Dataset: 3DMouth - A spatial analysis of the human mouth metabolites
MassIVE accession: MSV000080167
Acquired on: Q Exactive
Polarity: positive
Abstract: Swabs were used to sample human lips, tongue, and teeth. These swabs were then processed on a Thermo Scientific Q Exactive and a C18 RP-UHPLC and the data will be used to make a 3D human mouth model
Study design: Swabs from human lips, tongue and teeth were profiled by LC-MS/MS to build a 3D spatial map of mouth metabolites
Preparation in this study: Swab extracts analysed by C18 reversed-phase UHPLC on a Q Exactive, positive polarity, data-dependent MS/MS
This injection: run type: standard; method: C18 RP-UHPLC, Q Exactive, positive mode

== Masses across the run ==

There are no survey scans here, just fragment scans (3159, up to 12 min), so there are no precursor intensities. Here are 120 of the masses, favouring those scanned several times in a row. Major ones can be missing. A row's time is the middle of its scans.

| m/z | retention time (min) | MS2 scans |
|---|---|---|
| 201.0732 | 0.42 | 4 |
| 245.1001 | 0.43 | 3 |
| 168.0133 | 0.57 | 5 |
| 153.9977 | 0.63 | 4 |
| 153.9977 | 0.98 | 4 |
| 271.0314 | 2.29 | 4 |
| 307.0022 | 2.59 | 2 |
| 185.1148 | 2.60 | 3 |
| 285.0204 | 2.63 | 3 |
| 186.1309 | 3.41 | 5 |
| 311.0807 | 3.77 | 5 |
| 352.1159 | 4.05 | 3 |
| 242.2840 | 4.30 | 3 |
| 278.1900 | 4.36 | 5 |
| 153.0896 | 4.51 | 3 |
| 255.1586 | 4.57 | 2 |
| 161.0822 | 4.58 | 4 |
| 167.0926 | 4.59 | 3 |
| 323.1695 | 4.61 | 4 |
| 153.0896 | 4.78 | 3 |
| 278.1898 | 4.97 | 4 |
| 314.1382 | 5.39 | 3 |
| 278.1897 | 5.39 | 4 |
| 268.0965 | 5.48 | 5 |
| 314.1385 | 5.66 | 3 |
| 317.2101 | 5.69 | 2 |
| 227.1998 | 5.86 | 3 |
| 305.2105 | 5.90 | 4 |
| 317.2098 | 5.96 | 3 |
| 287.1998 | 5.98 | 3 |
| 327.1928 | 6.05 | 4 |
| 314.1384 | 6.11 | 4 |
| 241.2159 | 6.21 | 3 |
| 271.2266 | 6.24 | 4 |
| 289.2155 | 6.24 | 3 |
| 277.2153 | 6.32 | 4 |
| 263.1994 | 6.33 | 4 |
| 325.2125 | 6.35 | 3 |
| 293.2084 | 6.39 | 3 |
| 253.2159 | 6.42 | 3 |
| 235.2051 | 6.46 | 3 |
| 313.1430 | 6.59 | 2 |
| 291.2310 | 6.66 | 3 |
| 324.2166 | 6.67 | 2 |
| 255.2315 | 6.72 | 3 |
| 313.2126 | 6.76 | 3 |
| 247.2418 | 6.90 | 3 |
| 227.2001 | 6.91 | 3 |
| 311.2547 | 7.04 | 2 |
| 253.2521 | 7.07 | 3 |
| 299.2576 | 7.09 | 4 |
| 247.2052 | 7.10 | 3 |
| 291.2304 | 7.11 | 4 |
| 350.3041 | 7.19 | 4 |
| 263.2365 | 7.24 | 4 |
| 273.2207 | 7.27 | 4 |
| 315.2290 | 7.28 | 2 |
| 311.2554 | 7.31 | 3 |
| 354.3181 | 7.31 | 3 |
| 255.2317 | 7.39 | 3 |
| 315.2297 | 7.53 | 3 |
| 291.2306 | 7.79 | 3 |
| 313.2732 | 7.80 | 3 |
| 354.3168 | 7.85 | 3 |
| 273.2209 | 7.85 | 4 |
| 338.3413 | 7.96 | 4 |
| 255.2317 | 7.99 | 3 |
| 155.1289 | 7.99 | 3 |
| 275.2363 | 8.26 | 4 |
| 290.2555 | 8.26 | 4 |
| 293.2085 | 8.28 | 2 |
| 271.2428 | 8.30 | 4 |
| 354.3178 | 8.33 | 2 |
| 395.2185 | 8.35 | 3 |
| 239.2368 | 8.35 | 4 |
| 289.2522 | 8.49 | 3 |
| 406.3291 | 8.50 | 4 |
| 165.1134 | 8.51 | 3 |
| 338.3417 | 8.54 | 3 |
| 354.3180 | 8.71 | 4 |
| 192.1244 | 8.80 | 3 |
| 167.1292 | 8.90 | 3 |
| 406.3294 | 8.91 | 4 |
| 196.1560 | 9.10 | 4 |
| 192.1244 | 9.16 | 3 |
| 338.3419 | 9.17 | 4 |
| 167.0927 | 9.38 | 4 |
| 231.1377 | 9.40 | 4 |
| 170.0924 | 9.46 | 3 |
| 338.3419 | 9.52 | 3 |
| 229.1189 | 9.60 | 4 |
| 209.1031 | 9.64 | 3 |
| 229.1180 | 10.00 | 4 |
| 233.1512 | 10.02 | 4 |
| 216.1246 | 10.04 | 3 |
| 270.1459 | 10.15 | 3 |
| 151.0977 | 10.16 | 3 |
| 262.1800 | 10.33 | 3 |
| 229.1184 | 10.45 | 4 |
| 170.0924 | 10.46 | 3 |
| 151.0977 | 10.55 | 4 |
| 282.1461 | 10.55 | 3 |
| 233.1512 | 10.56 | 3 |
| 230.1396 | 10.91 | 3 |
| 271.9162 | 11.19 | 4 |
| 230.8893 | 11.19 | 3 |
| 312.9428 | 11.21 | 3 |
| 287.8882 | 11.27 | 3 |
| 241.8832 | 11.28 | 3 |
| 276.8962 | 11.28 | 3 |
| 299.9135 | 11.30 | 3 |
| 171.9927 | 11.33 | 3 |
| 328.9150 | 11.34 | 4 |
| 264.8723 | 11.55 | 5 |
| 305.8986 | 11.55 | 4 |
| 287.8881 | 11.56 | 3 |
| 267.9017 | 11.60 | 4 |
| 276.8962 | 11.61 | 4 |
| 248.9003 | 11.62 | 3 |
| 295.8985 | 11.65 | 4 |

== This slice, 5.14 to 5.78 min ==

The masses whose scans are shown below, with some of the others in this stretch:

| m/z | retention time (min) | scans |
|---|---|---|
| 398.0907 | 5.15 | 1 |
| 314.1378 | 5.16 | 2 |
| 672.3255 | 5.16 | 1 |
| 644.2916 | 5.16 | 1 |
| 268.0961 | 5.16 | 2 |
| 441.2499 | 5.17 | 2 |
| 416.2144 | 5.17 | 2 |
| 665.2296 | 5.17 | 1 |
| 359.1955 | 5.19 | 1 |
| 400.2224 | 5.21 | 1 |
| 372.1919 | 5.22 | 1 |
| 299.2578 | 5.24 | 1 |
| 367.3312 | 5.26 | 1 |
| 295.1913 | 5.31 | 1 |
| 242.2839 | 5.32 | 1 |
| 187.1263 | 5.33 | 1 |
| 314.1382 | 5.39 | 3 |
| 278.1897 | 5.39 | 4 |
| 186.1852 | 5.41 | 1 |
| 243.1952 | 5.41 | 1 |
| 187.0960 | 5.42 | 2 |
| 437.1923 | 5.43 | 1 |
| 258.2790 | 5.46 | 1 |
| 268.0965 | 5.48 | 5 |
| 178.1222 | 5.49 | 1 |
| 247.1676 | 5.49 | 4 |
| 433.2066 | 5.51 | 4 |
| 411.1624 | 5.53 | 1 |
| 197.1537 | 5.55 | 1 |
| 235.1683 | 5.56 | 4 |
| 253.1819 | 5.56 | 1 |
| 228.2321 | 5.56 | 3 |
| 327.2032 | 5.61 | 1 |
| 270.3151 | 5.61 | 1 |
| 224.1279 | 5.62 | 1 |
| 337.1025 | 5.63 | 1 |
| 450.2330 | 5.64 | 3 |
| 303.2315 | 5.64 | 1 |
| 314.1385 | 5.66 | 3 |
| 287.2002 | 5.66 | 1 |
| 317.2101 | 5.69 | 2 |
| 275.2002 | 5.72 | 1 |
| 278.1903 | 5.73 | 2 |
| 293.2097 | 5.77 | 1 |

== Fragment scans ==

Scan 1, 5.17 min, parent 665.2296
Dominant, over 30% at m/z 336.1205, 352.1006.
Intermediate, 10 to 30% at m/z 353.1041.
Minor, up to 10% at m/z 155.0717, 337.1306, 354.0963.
Candidate ion formulas, none certain: C28H41O18+ 0.68. If right, neutral C28H40O18, [M+H]+.

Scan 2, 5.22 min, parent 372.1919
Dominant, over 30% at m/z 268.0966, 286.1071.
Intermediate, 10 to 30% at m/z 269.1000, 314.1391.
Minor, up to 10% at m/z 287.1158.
Candidate ion formulas, none certain: C20H26N3O4+ 0.80. If right, neutral C20H25N3O4, [M+H]+. Under C20H26N3O4+: fragments: 314.1391 C18H20NO4+, 286.1071 C16H16NO4+, 268.0966 C16H14NO3+.

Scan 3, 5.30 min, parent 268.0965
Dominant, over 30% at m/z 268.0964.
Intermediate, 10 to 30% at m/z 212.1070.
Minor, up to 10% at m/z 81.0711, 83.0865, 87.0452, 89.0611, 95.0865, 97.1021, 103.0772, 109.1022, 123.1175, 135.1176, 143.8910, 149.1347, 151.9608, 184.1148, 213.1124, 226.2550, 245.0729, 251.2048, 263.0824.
Tentative composition C16H14NO3+. Likely class: Coumarins and derivatives.

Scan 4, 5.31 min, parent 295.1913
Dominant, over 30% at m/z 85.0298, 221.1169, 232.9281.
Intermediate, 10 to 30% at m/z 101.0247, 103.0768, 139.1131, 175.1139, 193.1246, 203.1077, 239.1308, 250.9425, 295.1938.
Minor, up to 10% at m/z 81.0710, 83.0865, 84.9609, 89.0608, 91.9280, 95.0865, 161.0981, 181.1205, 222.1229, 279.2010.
Losses from the precursor: C4H8 to 239.1308. Composition C17H27O4+; not identified further.

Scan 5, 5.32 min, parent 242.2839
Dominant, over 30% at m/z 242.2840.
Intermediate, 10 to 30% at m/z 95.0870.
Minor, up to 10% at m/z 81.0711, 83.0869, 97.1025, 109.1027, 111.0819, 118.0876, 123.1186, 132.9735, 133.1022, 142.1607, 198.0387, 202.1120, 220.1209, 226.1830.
Tentative composition C16H36N+.

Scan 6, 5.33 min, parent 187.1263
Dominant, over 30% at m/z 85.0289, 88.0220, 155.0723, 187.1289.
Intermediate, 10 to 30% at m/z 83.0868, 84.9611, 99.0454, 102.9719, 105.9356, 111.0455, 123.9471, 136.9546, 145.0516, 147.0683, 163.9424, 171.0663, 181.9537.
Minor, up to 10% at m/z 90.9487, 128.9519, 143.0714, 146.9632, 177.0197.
No annotation.

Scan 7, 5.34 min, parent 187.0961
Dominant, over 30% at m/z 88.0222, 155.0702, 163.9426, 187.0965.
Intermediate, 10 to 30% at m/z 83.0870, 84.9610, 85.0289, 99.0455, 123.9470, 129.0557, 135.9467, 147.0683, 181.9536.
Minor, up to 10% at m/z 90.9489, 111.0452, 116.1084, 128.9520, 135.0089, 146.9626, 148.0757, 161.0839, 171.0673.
Losses from the precursor: CH4O to 155.0702. Composition C9H15O4+; not identified further. A better scan would help confirm this.

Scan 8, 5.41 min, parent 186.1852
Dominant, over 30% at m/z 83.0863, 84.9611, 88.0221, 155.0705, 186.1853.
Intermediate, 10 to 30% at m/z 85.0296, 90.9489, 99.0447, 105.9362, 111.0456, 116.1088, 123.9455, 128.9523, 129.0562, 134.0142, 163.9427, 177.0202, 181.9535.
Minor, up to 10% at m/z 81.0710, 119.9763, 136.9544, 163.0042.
Tentative composition C11H24NO+. Much of the strong signal is not assigned to this ion.

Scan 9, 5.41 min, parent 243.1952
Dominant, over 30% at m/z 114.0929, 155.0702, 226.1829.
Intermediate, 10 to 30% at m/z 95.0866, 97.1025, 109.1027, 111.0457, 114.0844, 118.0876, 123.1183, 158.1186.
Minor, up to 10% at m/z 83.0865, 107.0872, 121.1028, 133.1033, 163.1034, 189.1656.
Composition C14H27O3+; not identified further. A better scan would help confirm this. Much of the strong signal is not assigned to this ion.

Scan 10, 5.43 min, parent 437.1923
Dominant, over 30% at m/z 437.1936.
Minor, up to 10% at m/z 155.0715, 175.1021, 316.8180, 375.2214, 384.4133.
Tentative composition C24H30NaO6+.

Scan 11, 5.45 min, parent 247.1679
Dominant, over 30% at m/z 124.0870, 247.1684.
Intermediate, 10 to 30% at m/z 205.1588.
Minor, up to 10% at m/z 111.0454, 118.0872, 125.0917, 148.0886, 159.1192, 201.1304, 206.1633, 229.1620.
Tentative composition C12H19N6+. A better scan would help confirm this.

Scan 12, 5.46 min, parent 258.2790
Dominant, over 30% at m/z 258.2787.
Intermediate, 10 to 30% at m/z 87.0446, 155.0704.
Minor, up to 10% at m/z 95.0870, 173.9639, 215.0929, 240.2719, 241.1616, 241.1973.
Tentative composition C16H36NO+. A better scan would help confirm this.

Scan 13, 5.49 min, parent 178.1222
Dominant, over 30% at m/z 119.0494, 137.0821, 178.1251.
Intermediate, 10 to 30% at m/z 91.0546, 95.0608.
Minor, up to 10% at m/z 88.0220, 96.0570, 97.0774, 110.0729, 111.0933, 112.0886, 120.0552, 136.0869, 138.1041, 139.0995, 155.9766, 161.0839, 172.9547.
Losses from the precursor: C3H9N to 119.0494. Small ions: 136.0869 C7H10N3+, 91.0546 C7H7+.

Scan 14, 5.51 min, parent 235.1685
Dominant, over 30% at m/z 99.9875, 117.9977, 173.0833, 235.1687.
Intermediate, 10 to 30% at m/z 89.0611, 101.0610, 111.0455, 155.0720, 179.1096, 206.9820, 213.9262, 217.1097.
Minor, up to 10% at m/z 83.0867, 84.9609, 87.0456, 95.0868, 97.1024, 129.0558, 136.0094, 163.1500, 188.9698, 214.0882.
No annotation.

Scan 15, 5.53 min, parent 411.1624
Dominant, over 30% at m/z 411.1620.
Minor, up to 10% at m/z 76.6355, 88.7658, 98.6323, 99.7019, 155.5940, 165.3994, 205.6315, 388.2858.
Composition C18H28NaO9+; not identified further. Another ion of the same compound would help confirm this.

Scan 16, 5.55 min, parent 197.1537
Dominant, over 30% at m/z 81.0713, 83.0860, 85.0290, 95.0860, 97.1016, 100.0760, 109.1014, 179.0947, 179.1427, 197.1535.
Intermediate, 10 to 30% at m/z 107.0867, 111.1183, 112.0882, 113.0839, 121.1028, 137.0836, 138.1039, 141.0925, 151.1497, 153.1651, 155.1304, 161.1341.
Losses from the precursor: 2 H2O to 161.1341, CO2 to 153.1651, CH2O2 to 151.1497, C4H8 to 141.0925. Peaks explained: 97.1016 C7H13+, 95.0860 C7H11+, 83.0860 C6H11+. Tentative composition C12H21O2+.

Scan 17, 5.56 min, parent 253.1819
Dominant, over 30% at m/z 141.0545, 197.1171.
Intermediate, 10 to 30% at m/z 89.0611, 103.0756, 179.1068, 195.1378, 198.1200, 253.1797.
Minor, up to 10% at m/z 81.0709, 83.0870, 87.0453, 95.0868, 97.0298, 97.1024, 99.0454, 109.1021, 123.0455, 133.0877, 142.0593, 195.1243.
Tentative composition C15H25O3+.

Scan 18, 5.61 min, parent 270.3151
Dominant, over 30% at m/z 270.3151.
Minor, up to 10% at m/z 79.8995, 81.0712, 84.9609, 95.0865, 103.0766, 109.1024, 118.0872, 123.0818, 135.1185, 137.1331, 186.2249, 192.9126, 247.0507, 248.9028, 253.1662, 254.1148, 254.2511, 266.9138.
Tentative composition C18H40N+.

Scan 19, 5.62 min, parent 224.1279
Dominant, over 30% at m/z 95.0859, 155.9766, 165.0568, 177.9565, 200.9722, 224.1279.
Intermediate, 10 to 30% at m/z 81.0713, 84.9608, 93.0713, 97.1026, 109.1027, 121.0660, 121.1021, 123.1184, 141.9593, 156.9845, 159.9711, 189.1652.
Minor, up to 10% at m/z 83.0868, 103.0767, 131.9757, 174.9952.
Losses from the precursor: C5H7NO3 to 95.0859. Tentative composition C12H18NO3+. Much of the strong signal is not assigned to this ion.

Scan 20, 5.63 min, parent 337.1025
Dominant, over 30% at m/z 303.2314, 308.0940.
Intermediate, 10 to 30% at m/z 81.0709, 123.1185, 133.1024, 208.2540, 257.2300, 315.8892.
Small ions: 133.1024 C10H13+, 81.0709 C6H9+.

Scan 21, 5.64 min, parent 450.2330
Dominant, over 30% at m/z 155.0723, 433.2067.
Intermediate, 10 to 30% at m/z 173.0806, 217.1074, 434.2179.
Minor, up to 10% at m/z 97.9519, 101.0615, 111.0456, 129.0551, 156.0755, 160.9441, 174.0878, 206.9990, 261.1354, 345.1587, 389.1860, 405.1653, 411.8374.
Losses from the precursor: NH3 to 433.2067. Fragments: 433.2067 C20H33O10+, 217.1074 C10H17O5+, 173.0806 C8H13O4+. Composition C20H36NO10+; not identified further.

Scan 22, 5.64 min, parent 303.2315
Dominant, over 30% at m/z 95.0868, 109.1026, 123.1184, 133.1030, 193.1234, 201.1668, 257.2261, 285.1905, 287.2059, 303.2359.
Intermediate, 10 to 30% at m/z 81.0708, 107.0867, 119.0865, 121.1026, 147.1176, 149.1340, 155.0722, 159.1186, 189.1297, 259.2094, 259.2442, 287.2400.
Losses from the precursor: CH2O2 to 257.2261. Peaks explained: 257.2261 C19H29+, 193.1234 C12H17O2+, 95.0868 C7H11+. Composition C20H31O2+; not identified further.

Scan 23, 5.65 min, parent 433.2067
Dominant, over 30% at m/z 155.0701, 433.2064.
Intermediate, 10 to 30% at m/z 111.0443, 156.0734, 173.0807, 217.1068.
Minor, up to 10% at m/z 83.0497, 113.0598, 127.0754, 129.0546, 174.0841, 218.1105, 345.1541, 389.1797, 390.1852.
[M+H]+ of C20H32O10; best candidate, uncertain: 1,4,7,14,17,20-hexaoxacyclohexacosane-8,13,21,26-tetrone, O=C1CCCCC(=O)OCCOCCOC(=O)CCCCC(=O)OCCOCCO1. Likely class: Carboxylic acids and derivatives.
Structure candidates for C20H32O10 [M+H]+, most likely first:
  1,4,7,14,17,20-hexaoxacyclohexacosane-8,13,21,26-tetrone, O=C1CCCCC(=O)OCCOCCOC(=O)CCCCC(=O)OCCOCCO1 0.67
  not listed 0.33

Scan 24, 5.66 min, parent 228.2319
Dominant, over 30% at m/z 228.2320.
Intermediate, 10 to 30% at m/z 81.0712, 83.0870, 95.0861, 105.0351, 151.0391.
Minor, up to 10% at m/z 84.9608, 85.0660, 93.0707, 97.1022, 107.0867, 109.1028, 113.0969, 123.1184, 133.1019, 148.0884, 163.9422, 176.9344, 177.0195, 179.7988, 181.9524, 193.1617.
Tentative composition C14H30NO+. May be an in-source fragment.

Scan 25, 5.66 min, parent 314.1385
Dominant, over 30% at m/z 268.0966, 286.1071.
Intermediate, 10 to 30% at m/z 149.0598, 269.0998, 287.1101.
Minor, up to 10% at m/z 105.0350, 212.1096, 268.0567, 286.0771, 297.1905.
Coumarin 314, CCOC(=O)c1cc2cc3c4c(c2oc1=O)CCCN4CCC3; C18H19NO4, [M+H]+. No standard was run. Likely class: Coumarins and derivatives.
Structure candidates for C18H19NO4 [M+H]+, most likely first:
  Coumarin 314, CCOC(=O)c1cc2cc3c4c(c2oc1=O)CCCN4CCC3 0.95
  not listed 0.05

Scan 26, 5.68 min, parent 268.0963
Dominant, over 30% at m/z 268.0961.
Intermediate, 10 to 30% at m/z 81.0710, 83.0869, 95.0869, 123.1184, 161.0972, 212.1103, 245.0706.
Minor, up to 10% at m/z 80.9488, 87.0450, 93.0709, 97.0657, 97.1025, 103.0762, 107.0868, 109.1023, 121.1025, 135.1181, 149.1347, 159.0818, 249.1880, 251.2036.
Composition C16H14NO3+; not identified further. A better scan would help confirm this.

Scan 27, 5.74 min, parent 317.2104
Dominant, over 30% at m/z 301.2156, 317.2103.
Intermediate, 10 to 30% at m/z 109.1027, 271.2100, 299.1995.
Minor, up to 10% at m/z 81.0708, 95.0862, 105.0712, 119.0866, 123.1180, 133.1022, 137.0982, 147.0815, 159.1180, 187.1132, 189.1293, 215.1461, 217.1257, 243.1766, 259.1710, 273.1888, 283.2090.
Assigned product ions: 159.1180 C12H15+, 147.0815 C10H11O+, 95.0862 C7H11+. Composition C20H29O3+; not identified further.

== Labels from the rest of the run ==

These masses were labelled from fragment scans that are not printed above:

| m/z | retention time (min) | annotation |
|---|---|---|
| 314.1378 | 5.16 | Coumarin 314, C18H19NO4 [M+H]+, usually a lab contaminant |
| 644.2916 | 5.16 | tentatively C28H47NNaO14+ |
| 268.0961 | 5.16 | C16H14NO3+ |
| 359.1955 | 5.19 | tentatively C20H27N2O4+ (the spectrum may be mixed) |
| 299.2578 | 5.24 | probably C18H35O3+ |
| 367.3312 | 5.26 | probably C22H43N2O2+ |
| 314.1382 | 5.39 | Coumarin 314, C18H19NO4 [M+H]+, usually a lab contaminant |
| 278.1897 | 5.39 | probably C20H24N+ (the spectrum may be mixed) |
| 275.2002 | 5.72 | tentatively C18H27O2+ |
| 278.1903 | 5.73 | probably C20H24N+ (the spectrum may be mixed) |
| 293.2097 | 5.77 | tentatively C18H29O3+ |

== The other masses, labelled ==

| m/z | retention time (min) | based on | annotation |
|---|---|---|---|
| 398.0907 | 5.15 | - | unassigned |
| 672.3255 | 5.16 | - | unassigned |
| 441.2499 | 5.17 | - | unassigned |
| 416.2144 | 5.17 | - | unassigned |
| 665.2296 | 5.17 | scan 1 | unassigned |
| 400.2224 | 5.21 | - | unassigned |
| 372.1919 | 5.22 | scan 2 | unassigned |
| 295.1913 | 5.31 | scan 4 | probably C17H27O4+ |
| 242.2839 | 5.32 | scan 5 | tentatively C16H36N+ |
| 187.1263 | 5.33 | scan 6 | unassigned |
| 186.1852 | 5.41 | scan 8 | tentatively C11H24NO+ (the spectrum may be mixed) |
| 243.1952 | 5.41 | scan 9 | probably C14H27O3+ (the spectrum may be mixed) |
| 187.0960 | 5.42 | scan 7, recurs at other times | probably C9H15O4+ (perhaps background, or a peak's tail) |
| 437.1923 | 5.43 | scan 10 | tentatively C24H30NaO6+ |
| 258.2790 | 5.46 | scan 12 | tentatively C16H36NO+ |
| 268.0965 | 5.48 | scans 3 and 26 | tentatively C16H14NO3+ |
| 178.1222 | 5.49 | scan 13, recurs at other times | unassigned (perhaps background, or a peak's tail) |
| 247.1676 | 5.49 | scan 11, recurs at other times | tentatively C12H19N6+ (perhaps background, or a peak's tail) |
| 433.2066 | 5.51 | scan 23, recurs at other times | tentatively 1,4,7,14,17,20-hexaoxacyclohexacosane-8,13,21,26-tetrone, C20H32O10 [M+H]+, usually a lab contaminant (perhaps background, or a peak's tail) |
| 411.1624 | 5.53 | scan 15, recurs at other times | probably C18H28NaO9+ (perhaps background, or a peak's tail) |
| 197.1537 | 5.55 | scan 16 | tentatively C12H21O2+ |
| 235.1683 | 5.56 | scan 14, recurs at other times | unassigned (perhaps background, or a peak's tail) |
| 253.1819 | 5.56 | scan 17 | tentatively C15H25O3+ |
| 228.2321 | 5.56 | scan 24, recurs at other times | tentatively C14H30NO+ (perhaps background, or a peak's tail) |
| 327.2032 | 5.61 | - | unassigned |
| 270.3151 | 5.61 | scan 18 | tentatively C18H40N+ |
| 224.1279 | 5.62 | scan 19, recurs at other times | tentatively C12H18NO3+ (the spectrum may be mixed) (perhaps background, or a peak's tail) |
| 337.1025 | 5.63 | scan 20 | unassigned |
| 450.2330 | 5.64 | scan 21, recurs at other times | C20H36NO10+ (perhaps background, or a peak's tail) |
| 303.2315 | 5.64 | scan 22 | probably C20H31O2+ |
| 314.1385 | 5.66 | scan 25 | Coumarin 314, C18H19NO4 [M+H]+, usually a lab contaminant |
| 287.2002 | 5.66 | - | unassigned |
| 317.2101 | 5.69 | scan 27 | probably C20H29O3+ |